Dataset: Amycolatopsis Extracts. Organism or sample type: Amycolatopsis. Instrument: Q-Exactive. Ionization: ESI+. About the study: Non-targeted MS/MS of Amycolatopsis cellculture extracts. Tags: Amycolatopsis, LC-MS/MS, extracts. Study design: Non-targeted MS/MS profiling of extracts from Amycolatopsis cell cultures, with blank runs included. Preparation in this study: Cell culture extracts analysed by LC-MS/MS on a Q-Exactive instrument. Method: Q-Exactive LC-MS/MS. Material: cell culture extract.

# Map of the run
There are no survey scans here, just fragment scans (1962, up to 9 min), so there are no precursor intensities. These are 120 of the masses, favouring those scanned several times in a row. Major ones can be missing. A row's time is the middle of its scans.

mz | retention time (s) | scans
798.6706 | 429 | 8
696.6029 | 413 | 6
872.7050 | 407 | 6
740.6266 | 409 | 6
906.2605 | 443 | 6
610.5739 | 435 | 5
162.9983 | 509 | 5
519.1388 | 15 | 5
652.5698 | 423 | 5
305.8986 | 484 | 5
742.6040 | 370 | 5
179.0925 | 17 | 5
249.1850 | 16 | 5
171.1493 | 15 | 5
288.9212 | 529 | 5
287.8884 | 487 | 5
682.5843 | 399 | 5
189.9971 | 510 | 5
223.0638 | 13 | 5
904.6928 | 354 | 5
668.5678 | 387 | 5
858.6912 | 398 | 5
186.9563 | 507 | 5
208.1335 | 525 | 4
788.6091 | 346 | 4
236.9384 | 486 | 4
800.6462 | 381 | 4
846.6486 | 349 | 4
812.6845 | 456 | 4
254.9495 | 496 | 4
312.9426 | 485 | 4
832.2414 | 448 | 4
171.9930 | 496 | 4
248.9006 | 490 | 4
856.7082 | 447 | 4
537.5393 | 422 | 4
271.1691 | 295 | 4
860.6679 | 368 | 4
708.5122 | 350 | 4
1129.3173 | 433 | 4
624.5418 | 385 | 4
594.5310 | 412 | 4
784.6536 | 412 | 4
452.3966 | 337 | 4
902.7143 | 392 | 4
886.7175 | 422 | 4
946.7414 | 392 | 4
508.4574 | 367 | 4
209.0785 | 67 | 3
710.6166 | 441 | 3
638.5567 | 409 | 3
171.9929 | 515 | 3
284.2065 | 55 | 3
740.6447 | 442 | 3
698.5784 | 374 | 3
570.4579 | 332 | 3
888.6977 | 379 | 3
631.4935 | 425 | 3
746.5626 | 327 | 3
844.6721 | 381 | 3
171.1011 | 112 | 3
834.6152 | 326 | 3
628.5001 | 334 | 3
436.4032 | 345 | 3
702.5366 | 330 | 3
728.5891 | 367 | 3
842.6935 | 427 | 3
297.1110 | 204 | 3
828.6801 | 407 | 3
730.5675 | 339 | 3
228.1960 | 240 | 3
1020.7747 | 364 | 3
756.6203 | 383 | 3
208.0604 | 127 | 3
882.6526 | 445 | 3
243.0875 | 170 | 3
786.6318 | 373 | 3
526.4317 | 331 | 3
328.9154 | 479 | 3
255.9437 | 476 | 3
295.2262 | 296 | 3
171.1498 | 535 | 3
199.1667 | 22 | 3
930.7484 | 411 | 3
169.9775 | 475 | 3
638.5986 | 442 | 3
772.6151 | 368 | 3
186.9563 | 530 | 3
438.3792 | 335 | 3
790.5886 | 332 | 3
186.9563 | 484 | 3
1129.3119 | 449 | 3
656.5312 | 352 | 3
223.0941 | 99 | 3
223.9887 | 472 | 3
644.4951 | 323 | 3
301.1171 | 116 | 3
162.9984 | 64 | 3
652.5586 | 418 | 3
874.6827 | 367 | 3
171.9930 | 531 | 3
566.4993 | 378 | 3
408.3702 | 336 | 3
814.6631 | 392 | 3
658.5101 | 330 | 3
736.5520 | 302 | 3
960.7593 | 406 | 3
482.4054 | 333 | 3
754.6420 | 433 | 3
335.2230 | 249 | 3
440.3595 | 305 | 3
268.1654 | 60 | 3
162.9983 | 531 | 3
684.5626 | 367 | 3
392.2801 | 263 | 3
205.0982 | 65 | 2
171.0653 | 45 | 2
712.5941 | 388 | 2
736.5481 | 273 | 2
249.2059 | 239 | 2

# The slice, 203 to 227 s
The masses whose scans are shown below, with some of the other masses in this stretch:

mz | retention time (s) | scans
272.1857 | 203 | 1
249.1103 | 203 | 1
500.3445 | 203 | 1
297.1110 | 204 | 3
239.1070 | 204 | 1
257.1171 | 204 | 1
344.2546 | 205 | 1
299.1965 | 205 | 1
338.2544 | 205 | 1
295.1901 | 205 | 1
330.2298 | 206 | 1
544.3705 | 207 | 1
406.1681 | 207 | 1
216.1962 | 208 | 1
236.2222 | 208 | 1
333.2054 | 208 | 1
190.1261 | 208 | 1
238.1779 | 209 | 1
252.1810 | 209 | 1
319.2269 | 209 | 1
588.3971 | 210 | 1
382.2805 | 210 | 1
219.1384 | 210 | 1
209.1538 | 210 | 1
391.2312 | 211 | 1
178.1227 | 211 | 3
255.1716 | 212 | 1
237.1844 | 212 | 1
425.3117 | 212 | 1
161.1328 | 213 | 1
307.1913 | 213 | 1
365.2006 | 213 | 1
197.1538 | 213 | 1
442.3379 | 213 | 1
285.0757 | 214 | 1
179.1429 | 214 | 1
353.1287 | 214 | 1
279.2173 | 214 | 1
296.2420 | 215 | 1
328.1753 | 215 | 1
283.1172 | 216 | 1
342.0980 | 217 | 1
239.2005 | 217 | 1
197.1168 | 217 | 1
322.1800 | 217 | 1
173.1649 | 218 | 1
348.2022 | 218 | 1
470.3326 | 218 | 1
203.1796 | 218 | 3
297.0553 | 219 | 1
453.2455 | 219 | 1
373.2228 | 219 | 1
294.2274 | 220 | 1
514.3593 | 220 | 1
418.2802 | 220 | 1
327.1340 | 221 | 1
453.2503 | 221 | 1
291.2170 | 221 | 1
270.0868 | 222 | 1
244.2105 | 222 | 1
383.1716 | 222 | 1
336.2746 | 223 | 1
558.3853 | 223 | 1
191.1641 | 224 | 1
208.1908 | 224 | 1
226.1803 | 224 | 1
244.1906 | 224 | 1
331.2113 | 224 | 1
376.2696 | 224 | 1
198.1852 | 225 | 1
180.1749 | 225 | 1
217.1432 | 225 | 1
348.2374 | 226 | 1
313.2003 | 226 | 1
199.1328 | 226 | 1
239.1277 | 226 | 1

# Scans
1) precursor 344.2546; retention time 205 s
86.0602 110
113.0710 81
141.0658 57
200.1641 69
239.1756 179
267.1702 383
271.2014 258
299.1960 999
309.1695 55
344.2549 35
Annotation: Best ion formula, uncertain: C17H34N3O4+.
Possible structures for C17H33N3O4 [M+H]+ (probability): CN(C)CCN(C)C1C(CNC(=O)C2CCCC2)OC(CO)C1O (0.12); none of these (0.88)
Peaks: 344.2549 C17H34N3O4+ precursor; 299.1960 C15H27N2O4+; 271.2014 C14H27N2O3+; 267.1702 C14H23N2O3+; 239.1756 C13H23N2O2+; 200.1641 C11H22NO2+; 141.0658 C6H9N2O2+; 113.0710 C5H9N2O+; 86.0602 C4H8NO+

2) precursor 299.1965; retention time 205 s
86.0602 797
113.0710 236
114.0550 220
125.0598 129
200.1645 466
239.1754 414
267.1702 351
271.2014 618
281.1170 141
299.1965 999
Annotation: Ion C15H27N2O4+, likely [M+H]+ of C15H26N2O4; structure open.
Peaks: 299.1965 C15H27N2O4+ precursor; 271.2014 C14H27N2O3+; 267.1702 C14H23N2O3+; 239.1754 C13H23N2O2+; 200.1645 C11H22NO2+; 125.0598 C7H9O2+; 114.0550 C5H8NO2+; 113.0710 C5H9N2O+; 86.0602 C4H8NO+

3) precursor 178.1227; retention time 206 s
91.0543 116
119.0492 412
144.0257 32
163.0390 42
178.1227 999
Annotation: Composition C11H16NO+; not identified further.
Peaks: 178.1227 C11H16NO+ precursor; 119.0492 C8H7O+; 91.0543 C7H7+

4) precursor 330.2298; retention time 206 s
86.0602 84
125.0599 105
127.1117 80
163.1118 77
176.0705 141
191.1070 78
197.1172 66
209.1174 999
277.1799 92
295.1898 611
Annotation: Ion C17H32NO5+, likely [M+NH4]+ of C17H28O5; structure open.

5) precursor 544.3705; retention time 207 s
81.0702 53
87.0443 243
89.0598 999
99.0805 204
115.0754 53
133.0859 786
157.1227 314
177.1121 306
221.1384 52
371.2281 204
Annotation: Ion C25H54NO11+, likely [M+NH4]+ of C25H50O11; structure open.
Peaks: 371.2281 C16H35O9+; 221.1384 C10H21O5+; 177.1121 C8H17O4+; 157.1227 C9H17O2+; 133.0859 C6H13O3+; 115.0754 C6H11O2+; 99.0805 C6H11O+; 89.0598 C4H9O2+; 87.0443 C4H7O2+; 81.0702 C6H9+

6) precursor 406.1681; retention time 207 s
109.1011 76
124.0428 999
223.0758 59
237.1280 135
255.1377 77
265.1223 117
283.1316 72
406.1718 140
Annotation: Ranked ion formulas (unconfirmed): C21H28NO5S+, score 0.79. Top candidate: [M+H]+ of C21H27NO5S. Assuming C21H28NO5S+: fragment formulas: 283.1316 C18H19O3+, 265.1223 C18H17O2+, 255.1377 C17H19O2+, 237.1280 C17H17O+, 223.0758 C15H11O2+, 124.0428 C3H10NO2S+, 109.1011 C8H13+.

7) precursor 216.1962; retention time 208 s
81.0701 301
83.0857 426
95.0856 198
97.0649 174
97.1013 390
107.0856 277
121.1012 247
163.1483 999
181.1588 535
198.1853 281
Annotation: Composition C12H26NO2+; not identified further.
Peaks: 198.1853 C12H24NO+; 181.1588 C12H21O+; 163.1483 C12H19+; 121.1012 C9H13+; 107.0856 C8H11+; 97.1013 C7H13+; 97.0649 C6H9O+; 95.0856 C7H11+; 83.0857 C6H11+; 81.0701 C6H9+

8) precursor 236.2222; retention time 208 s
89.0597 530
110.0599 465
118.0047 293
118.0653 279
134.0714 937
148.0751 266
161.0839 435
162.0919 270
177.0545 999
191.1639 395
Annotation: Mass differences fit C2H7N to 191.1639.

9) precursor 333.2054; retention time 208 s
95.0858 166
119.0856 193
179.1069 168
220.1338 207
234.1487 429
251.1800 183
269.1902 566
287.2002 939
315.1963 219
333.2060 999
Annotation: Tentatively CC(C)(O)c1ccc2c(c1)C(O)CC1C(C)(C(=O)O)CCCC21C (C20H28O4, [M+H]+).
Possible structures for C20H28O4 [M+H]+ (probability): CC(C)(O)c1ccc2c(c1)C(O)CC1C(C)(C(=O)O)CCCC21C (0.52); Gibberellin A12, C=C1CC23CC1CCC2C1(C)CCCC(C)(C(=O)O)C1C3C(=O)O (0.16); C=C1C(=O)OC23CCC4C(C)(C(=O)O)CCCC4(C)C2CCC1C3 (0.03); none of these (0.29)
Peaks: 333.2060 C20H29O4+ precursor; 315.1963 C20H27O3+; 287.2002 C19H27O2+; 269.1902 C19H25O+; 251.1800 C19H23+; 179.1069 C11H15O2+; 119.0856 C9H11+; 95.0858 C7H11+

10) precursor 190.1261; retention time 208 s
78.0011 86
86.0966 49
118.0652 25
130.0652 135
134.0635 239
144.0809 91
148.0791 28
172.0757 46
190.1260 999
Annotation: Composition C9H20NOS+; not identified further.
Peaks: 190.1260 C9H20NOS+ precursor; 148.0791 C6H14NOS+; 134.0635 C5H12NOS+; 86.0966 C5H12N+; 78.0011 CH4NOS+

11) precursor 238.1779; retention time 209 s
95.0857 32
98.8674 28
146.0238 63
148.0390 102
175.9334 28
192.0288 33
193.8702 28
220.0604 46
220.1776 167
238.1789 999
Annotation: Composition C12H25NNaO2+; not identified further. Another ion of the same compound would help confirm this.

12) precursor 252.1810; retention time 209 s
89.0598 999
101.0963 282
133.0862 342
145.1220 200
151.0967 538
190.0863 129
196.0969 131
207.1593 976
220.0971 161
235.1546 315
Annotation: [M+NH4]+ of C11H22O5; a weak lead is 2-[2-(2-butoxyethoxy)ethoxy]ethyl formate, CCCCOCCOCCOCCOC=O or something close to it.
Possible structures for C11H22O5 [M+NH4]+ (probability): 2-[2-(2-butoxyethoxy)ethoxy]ethyl formate, CCCCOCCOCCOCCOC=O (0.42); none of these (0.58)
Peaks: 235.1546 C11H23O5+; 207.1593 C10H23O4+; 151.0967 C6H15O4+; 145.1220 C8H17O2+; 133.0862 C6H13O3+; 101.0963 C6H13O+; 89.0598 C4H9O2+

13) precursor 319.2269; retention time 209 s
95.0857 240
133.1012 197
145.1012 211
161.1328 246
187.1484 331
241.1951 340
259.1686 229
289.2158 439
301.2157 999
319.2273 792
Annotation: Composition C20H31O3+; not identified further.
Peaks: 319.2273 C20H31O3+ precursor; 301.2157 C20H29O2+; 289.2158 C19H29O2+; 259.1686 C17H23O2+; 241.1951 C18H25+; 187.1484 C14H19+; 161.1328 C12H17+; 145.1012 C11H13+; 133.1012 C10H13+; 95.0857 C7H11+

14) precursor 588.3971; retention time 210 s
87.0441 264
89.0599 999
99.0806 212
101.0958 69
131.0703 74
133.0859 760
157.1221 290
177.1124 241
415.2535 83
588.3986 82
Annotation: Ion C27H58NO12+, likely [M+NH4]+ of C27H54O12; structure open.
Possible structures for C27H54O12 [M+NH4]+ (probability): CC(C)OCCOCCOCCOCCOCCOCCOCCOCCOCCOCC(=O)OC(C)(C)C (0.19); none of these (0.81)
Peaks: 588.3986 C27H58NO12+ precursor; 415.2535 C18H39O10+; 177.1124 C8H17O4+; 157.1221 C9H17O2+; 133.0859 C6H13O3+; 131.0703 C6H11O3+; 101.0958 C6H13O+; 99.0806 C6H11O+; 89.0599 C4H9O2+; 87.0441 C4H7O2+

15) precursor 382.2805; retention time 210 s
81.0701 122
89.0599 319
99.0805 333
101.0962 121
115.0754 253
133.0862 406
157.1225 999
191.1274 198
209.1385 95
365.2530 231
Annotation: Ion C18H40NO7+, likely [M+NH4]+ of C18H36O7; structure open. This scan alone may not settle the call.
Peaks: 365.2530 C18H37O7+; 209.1385 C9H21O5+; 191.1274 C9H19O4+; 157.1225 C9H17O2+; 133.0862 C6H13O3+; 115.0754 C6H11O2+; 101.0962 C6H13O+; 99.0805 C6H11O+; 89.0599 C4H9O2+; 81.0701 C6H9+

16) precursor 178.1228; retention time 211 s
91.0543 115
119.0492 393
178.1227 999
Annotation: Composition C11H16NO+; not identified further.
Peaks: 178.1227 C11H16NO+ precursor; 119.0492 C8H7O+; 91.0543 C7H7+

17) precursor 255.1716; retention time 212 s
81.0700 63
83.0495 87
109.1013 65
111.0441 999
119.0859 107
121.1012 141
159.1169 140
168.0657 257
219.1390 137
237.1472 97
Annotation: Best ion formula, uncertain: C13H23N2O3+. The call may need more than this one scan.
Peaks: 168.0657 C8H10NO3+; 159.1169 C12H15+; 121.1012 C9H13+; 119.0859 C9H11+; 111.0441 C6H7O2+; 109.1013 C8H13+; 83.0495 C5H7O+; 81.0700 C6H9+

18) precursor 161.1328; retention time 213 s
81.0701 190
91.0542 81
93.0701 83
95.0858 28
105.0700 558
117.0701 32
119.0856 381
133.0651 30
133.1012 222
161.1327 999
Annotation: Composition C12H17+; not identified further.
Peaks: 161.1327 C12H17+ precursor; 133.1012 C10H13+; 119.0856 C9H11+; 117.0701 C9H9+; 105.0700 C8H9+; 95.0858 C7H11+; 93.0701 C7H9+; 91.0542 C7H7+; 81.0701 C6H9+

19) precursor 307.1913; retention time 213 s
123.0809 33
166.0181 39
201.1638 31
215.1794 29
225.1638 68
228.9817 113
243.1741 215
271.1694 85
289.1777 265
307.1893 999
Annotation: Ion C18H27O4+, likely [M+H]+ of C18H26O4; structure open.
Possible structures for C18H26O4 [M+H]+ (probability): CC12CCCC1=C1OC(=O)C3C(O)C(O)CCC3(C)C1CC2 (0.09); Marrulactone, CC1CC2OC(=O)C3(C)CCCC(C)(C23)C12CCCC(=O)O2 (0.06); CC1(C(=O)O)CCCC2(C)C3CCC4CC3(CCC12)OC4=O (0.04); CC12CCCC1=C1OC(=O)C3CC(O)C(O)CC3(C)C1CC2 (0.03); none of these (0.78)
Peaks: 307.1893 C18H27O4+ precursor; 271.1694 C18H23O2+; 243.1741 C17H23O+; 225.1638 C17H21+; 215.1794 C16H23+; 201.1638 C15H21+; 123.0809 C8H11O+

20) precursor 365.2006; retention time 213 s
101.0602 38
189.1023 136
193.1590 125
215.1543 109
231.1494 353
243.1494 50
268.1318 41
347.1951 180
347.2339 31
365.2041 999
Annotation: By mass alone: 101.0602 C5H9O2+.

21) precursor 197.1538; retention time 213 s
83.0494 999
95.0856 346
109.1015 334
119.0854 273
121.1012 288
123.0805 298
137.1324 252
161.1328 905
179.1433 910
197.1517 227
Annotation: Composition C12H21O2+; not identified further.
Peaks: 197.1517 C12H21O2+ precursor; 179.1433 C12H19O+; 161.1328 C12H17+; 137.1324 C10H17+; 123.0805 C8H11O+; 121.1012 C9H13+; 119.0854 C9H11+; 109.1015 C8H13+; 95.0856 C7H11+; 83.0494 C5H7O+

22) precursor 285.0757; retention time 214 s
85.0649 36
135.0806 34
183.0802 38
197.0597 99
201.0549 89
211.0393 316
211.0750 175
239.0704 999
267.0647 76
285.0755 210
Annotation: Ion C16H13O5+, likely [M+H]+ of C16H12O5; structure open.
Peaks: 285.0755 C16H13O5+ precursor; 267.0647 C16H11O4+; 239.0704 C15H11O3+; 211.0750 C14H11O2+; 211.0393 C13H7O3+; 201.0549 C12H9O3+; 197.0597 C13H9O2+

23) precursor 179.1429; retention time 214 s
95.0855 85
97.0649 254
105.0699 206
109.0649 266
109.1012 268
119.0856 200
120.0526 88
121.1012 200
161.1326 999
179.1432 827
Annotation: Composition C12H19O+; not identified further.
Peaks: 179.1432 C12H19O+ precursor; 161.1326 C12H17+; 121.1012 C9H13+; 119.0856 C9H11+; 109.1012 C8H13+; 109.0649 C7H9O+; 105.0699 C8H9+; 97.0649 C6H9O+; 95.0855 C7H11+

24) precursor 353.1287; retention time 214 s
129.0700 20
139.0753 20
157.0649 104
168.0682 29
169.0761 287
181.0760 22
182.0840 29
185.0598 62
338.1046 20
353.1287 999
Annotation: By mass alone: 129.0700 C10H9+. Ranked ion formulas (unconfirmed): C23H17N2O2+, score 0.44.

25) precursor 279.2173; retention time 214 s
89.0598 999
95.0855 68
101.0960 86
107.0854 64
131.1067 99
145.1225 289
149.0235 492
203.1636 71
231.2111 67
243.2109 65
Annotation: Ion C14H31O5+, likely [M+H]+ of C14H30O5; structure open. Likely class: Organooxygen compounds.
Possible structures for C14H30O5 [M+H]+ (probability): CCCCOCCOCCOCC(C)OCC(C)O (in silico) (0.10); CCCCOCCOCCOCCCOCCCO (in silico) (0.04); none of these (0.86)
Peaks: 203.1636 C11H23O3+; 145.1225 C8H17O2+; 131.1067 C7H15O2+; 107.0854 C8H11+; 101.0960 C6H13O+; 95.0855 C7H11+; 89.0598 C4H9O2+

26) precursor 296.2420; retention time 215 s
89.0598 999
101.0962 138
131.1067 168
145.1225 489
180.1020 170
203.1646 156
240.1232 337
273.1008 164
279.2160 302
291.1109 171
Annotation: Elutes with scan 25, and together they fit one molecule, C14H30O5, as [M+H]+ there and [M+NH4]+ here. That would make the ion C14H34NO5+.
Peaks: 279.2160 C14H31O5+; 203.1646 C11H23O3+; 145.1225 C8H17O2+; 131.1067 C7H15O2+; 101.0962 C6H13O+; 89.0598 C4H9O2+

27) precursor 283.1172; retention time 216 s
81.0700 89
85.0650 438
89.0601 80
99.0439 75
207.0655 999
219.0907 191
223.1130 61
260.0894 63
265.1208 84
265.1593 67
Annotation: Best ion formula, uncertain: C14H19O6+.
Peaks: 207.0655 C11H11O4+; 99.0439 C5H7O2+; 89.0601 C4H9O2+; 85.0650 C5H9O+; 81.0700 C6H9+

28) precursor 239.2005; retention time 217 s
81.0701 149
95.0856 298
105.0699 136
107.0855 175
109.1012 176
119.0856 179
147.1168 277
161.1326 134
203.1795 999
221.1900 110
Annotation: Ion C15H27O2+, likely [M+H]+ of C15H26O2; structure open.
Possible structures for C15H26O2 [M+H]+ (probability): Bisabolol oxide A, CC1=CCC(C2(C)CCC(O)C(C)(C)O2)CC1 (0.22); Bisabolol oxide B, CC1=CCC(C2(C)CCC(C(C)(C)O)O2)CC1 (0.07); Armillariol A, CC1=CCC(C(C)=CCC(O)C(C)(C)O)CC1 (0.05); none of these (0.66)
Peaks: 221.1900 C15H25O+; 203.1795 C15H23+; 161.1326 C12H17+; 119.0856 C9H11+; 109.1012 C8H13+; 107.0855 C8H11+; 105.0699 C8H9+; 95.0856 C7H11+; 81.0701 C6H9+

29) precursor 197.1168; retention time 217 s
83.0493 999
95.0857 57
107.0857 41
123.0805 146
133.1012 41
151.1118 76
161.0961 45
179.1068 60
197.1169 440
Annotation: Composition C11H17O3+; not identified further.
Peaks: 197.1169 C11H17O3+ precursor; 179.1068 C11H15O2+; 161.0961 C11H13O+; 151.1118 C10H15O+; 133.1012 C10H13+; 123.0805 C8H11O+; 107.0857 C8H11+; 95.0857 C7H11+; 83.0493 C5H7O+

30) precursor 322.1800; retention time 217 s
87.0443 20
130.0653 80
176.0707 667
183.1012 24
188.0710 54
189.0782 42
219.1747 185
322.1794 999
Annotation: Best ion formula, uncertain: C21H24NO2+.
Peaks: 322.1794 C21H24NO2+ precursor; 188.0710 C11H10NO2+; 176.0707 C10H10NO2+; 130.0653 C9H8N+

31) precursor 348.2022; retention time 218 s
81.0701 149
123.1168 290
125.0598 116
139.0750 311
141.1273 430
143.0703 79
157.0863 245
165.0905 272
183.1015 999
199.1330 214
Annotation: Ranked ion formulas (unconfirmed): C16H30NO7+, score 0.65. Top candidate: [M+NH4]+ of C16H26O7. Assuming C16H30NO7+: fragments: 199.1330 C11H19O3+, 183.1015 C10H15O3+, 165.0905 C10H13O2+, 157.0863 C8H13O3+, 143.0703 C7H11O3+, 141.1273 C9H17O+, 139.0750 C8H11O2+, 125.0598 C7H9O2+, 123.1168 C9H15+, 81.0701 C6H9+.

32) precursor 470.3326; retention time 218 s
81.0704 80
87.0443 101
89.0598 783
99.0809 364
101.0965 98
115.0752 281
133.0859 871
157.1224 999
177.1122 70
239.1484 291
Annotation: Ranked ion formulas (unconfirmed): C22H48NO9+, score 0.58. Top candidate: [M+NH4]+ of C22H44O9. Assuming C22H48NO9+: fragment formulas: 239.1484 C10H23O6+, 177.1122 C8H17O4+, 157.1224 C9H17O2+, 133.0859 C6H13O3+, 115.0752 C6H11O2+, 101.0965 C6H13O+, 99.0809 C6H11O+, 89.0598 C4H9O2+, 87.0443 C4H7O2+, 81.0704 C6H9+.

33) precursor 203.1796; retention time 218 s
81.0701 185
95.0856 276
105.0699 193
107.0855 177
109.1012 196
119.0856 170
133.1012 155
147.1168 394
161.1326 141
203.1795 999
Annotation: Composition C15H23+; not identified further.
Peaks: 203.1795 C15H23+ precursor; 161.1326 C12H17+; 147.1168 C11H15+; 133.1012 C10H13+; 119.0856 C9H11+; 109.1012 C8H13+; 107.0855 C8H11+; 105.0699 C8H9+; 95.0856 C7H11+; 81.0701 C6H9+

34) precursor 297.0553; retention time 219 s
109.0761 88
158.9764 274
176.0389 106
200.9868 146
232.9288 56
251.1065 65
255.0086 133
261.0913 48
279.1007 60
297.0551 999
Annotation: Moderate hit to imazalil, C=CCOC(Cn1ccnc1)c1ccc(Cl)cc1Cl; C14H14Cl2N2O as [M+H]+. The formula is firmer than the structure. Class: Benzenoids / Benzene and substituted derivatives.
Peaks: 297.0551 C14H15Cl2N2O+ precursor; 255.0086 C11H9Cl2N2O+; 200.9868 C9H7Cl2O+; 176.0389 C11H9Cl+•; 158.9764 C7H5Cl2+; 109.0761 C6H9N2+

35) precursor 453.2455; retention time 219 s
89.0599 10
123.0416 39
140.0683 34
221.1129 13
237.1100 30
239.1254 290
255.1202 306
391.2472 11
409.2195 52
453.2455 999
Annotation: Ion C22H38NaO8+, likely [M+Na]+ of C22H38O8; structure open.
Peaks: 453.2455 C22H38NaO8+ precursor; 409.2195 C20H34NaO7+; 255.1202 C11H20NaO5+; 239.1254 C11H20NaO4+; 237.1100 C11H18NaO4+; 123.0416 C5H8NaO2+

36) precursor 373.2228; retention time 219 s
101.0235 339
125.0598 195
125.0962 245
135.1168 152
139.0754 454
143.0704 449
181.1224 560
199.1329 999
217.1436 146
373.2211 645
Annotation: Ion C19H33O7+, likely [M+H]+ of C19H32O7; structure open.
Possible structures for C19H32O7 [M+H]+ (probability): CCC(CC1CCC(C(C)C(=O)O)O1)OC(=O)C(C)C1CCC(CO)O1 (in silico) (0.13); none of these (0.87)
Peaks: 373.2211 C19H33O7+ precursor; 217.1436 C11H21O4+; 199.1329 C11H19O3+; 181.1224 C11H17O2+; 143.0704 C7H11O3+; 139.0754 C8H11O2+; 135.1168 C10H15+; 125.0962 C8H13O+; 125.0598 C7H9O2+; 101.0235 C4H5O3+

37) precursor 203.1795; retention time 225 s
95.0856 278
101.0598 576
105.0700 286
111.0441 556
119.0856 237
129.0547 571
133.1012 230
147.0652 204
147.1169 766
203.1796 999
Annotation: Composition C15H23+; not identified further.
Peaks: 203.1796 C15H23+ precursor; 147.1169 C11H15+; 133.1012 C10H13+; 119.0856 C9H11+; 105.0700 C8H9+; 95.0856 C7H11+

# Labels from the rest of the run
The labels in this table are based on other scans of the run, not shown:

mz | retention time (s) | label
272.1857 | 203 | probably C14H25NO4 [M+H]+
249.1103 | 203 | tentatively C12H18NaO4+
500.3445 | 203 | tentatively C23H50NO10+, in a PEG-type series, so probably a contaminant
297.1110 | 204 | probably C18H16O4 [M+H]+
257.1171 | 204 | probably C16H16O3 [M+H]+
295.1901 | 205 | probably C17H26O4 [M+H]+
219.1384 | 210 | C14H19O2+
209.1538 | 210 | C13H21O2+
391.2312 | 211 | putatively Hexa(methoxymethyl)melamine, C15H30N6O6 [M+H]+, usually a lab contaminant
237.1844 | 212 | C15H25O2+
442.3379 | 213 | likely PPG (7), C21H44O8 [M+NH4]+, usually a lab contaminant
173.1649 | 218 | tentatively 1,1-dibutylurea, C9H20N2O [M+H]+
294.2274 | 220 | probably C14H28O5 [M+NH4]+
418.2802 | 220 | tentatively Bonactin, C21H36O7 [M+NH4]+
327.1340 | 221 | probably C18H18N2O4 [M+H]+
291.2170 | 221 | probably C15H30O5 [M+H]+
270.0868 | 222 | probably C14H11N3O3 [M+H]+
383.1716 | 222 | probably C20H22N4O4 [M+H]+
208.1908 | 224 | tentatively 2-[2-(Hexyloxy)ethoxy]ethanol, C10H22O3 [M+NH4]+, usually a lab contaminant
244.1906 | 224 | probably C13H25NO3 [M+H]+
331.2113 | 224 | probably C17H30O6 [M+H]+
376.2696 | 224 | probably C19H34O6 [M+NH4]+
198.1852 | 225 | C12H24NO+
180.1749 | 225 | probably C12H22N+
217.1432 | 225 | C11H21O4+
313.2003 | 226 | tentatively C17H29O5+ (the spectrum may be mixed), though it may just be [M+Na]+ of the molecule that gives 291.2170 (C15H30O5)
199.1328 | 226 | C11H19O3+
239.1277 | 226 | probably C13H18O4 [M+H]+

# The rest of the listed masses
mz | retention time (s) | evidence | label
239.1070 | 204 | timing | probably [M+H-H2O]+ of the molecule that gives 257.1171 (C16H16O3)
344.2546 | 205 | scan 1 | tentatively C17H34N3O4+
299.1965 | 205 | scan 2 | probably C15H26N2O4 [M+H]+
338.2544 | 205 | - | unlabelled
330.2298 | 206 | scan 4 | probably C17H28O5 [M+NH4]+
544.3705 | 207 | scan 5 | probably C25H50O11 [M+NH4]+, in a PEG-type series, so probably a contaminant
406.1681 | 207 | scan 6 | unlabelled
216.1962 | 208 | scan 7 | C12H26NO2+
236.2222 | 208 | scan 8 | unlabelled
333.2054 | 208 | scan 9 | tentatively CC(C)(O)c1ccc2c(c1)C(O)CC1C(C)(C(=O)O)CCCC21C, C20H28O4 [M+H]+
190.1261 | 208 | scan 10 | C9H20NOS+
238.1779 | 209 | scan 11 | probably C12H25NNaO2+
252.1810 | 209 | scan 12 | tentatively 2-[2-(2-butoxyethoxy)ethoxy]ethyl formate or an isomer, C11H22O5 [M+NH4]+, usually a lab contaminant
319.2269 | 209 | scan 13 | C20H31O3+
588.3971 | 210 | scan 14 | probably C27H54O12 [M+NH4]+, in a PEG-type series, so probably a contaminant
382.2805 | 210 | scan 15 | probably C18H36O7 [M+NH4]+
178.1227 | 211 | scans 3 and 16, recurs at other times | C11H16NO+ (perhaps background, or a peak's tail)
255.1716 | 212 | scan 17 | tentatively C13H23N2O3+
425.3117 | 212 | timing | probably [M+H]+ of the molecule that gives 442.3379 (likely PPG (7)), usually a lab contaminant
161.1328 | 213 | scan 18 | C12H17+
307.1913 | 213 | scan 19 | probably C18H26O4 [M+H]+
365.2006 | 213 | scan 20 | unlabelled
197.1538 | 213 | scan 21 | C12H21O2+
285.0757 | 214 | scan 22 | probably C16H12O5 [M+H]+
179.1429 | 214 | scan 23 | C12H19O+
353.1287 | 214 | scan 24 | unlabelled
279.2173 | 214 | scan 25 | probably C14H30O5 [M+H]+
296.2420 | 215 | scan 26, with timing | probably [M+NH4]+ of the molecule that gives 279.2173 (C14H30O5)
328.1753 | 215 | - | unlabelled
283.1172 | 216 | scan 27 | tentatively C14H19O6+
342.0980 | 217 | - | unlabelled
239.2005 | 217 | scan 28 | probably C15H26O2 [M+H]+
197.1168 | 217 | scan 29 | C11H17O3+
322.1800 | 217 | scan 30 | tentatively C21H24NO2+
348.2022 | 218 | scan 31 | unlabelled
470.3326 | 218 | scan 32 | unlabelled
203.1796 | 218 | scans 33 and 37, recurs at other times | C15H23+ (perhaps background, or a peak's tail)
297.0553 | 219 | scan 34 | tentatively imazalil or an isomer, C14H14Cl2N2O [M+H]+
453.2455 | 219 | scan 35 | probably C22H38O8 [M+Na]+
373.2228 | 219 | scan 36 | probably C19H32O7 [M+H]+
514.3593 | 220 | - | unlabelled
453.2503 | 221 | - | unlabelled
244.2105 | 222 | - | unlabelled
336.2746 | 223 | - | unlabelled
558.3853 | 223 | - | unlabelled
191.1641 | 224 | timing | probably [M+H]+ of the molecule that gives 208.1908 (tentatively 2-[2-(Hexyloxy)ethoxy]ethanol), usually a lab contaminant
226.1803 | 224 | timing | probably [M+H-H2O]+ of the molecule that gives 244.1906 (C13H25NO3)
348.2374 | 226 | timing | probably [M+NH4]+ of the molecule that gives 331.2113 (C17H30O6)

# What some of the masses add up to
- At 204 s, 2 masses probably come from one molecule, C16H16O3: 257.1171 [M+H]+ and 239.1070 [M+H-H2O]+.
- At 213 s, 2 masses probably come from one molecule, likely PPG (7) (C21H44O8), usually a lab contaminant: 442.3379 [M+NH4]+ and 425.3117 [M+H]+.
- At 214 s, 2 masses probably come from one molecule, C14H30O5: 279.2173 [M+H]+ and 296.2420 [M+NH4]+.
- At 224 s, 2 masses probably come from one molecule, tentatively 2-[2-(Hexyloxy)ethoxy]ethanol (C10H22O3), usually a lab contaminant: 208.1908 [M+NH4]+ and 191.1641 [M+H]+.
- At 224 s, 2 masses probably come from one molecule, C13H25NO3: 244.1906 [M+H]+ and 226.1803 [M+H-H2O]+.
- At 224 s, 2 masses probably come from one molecule, C17H30O6: 331.2113 [M+H]+ and 348.2374 [M+NH4]+.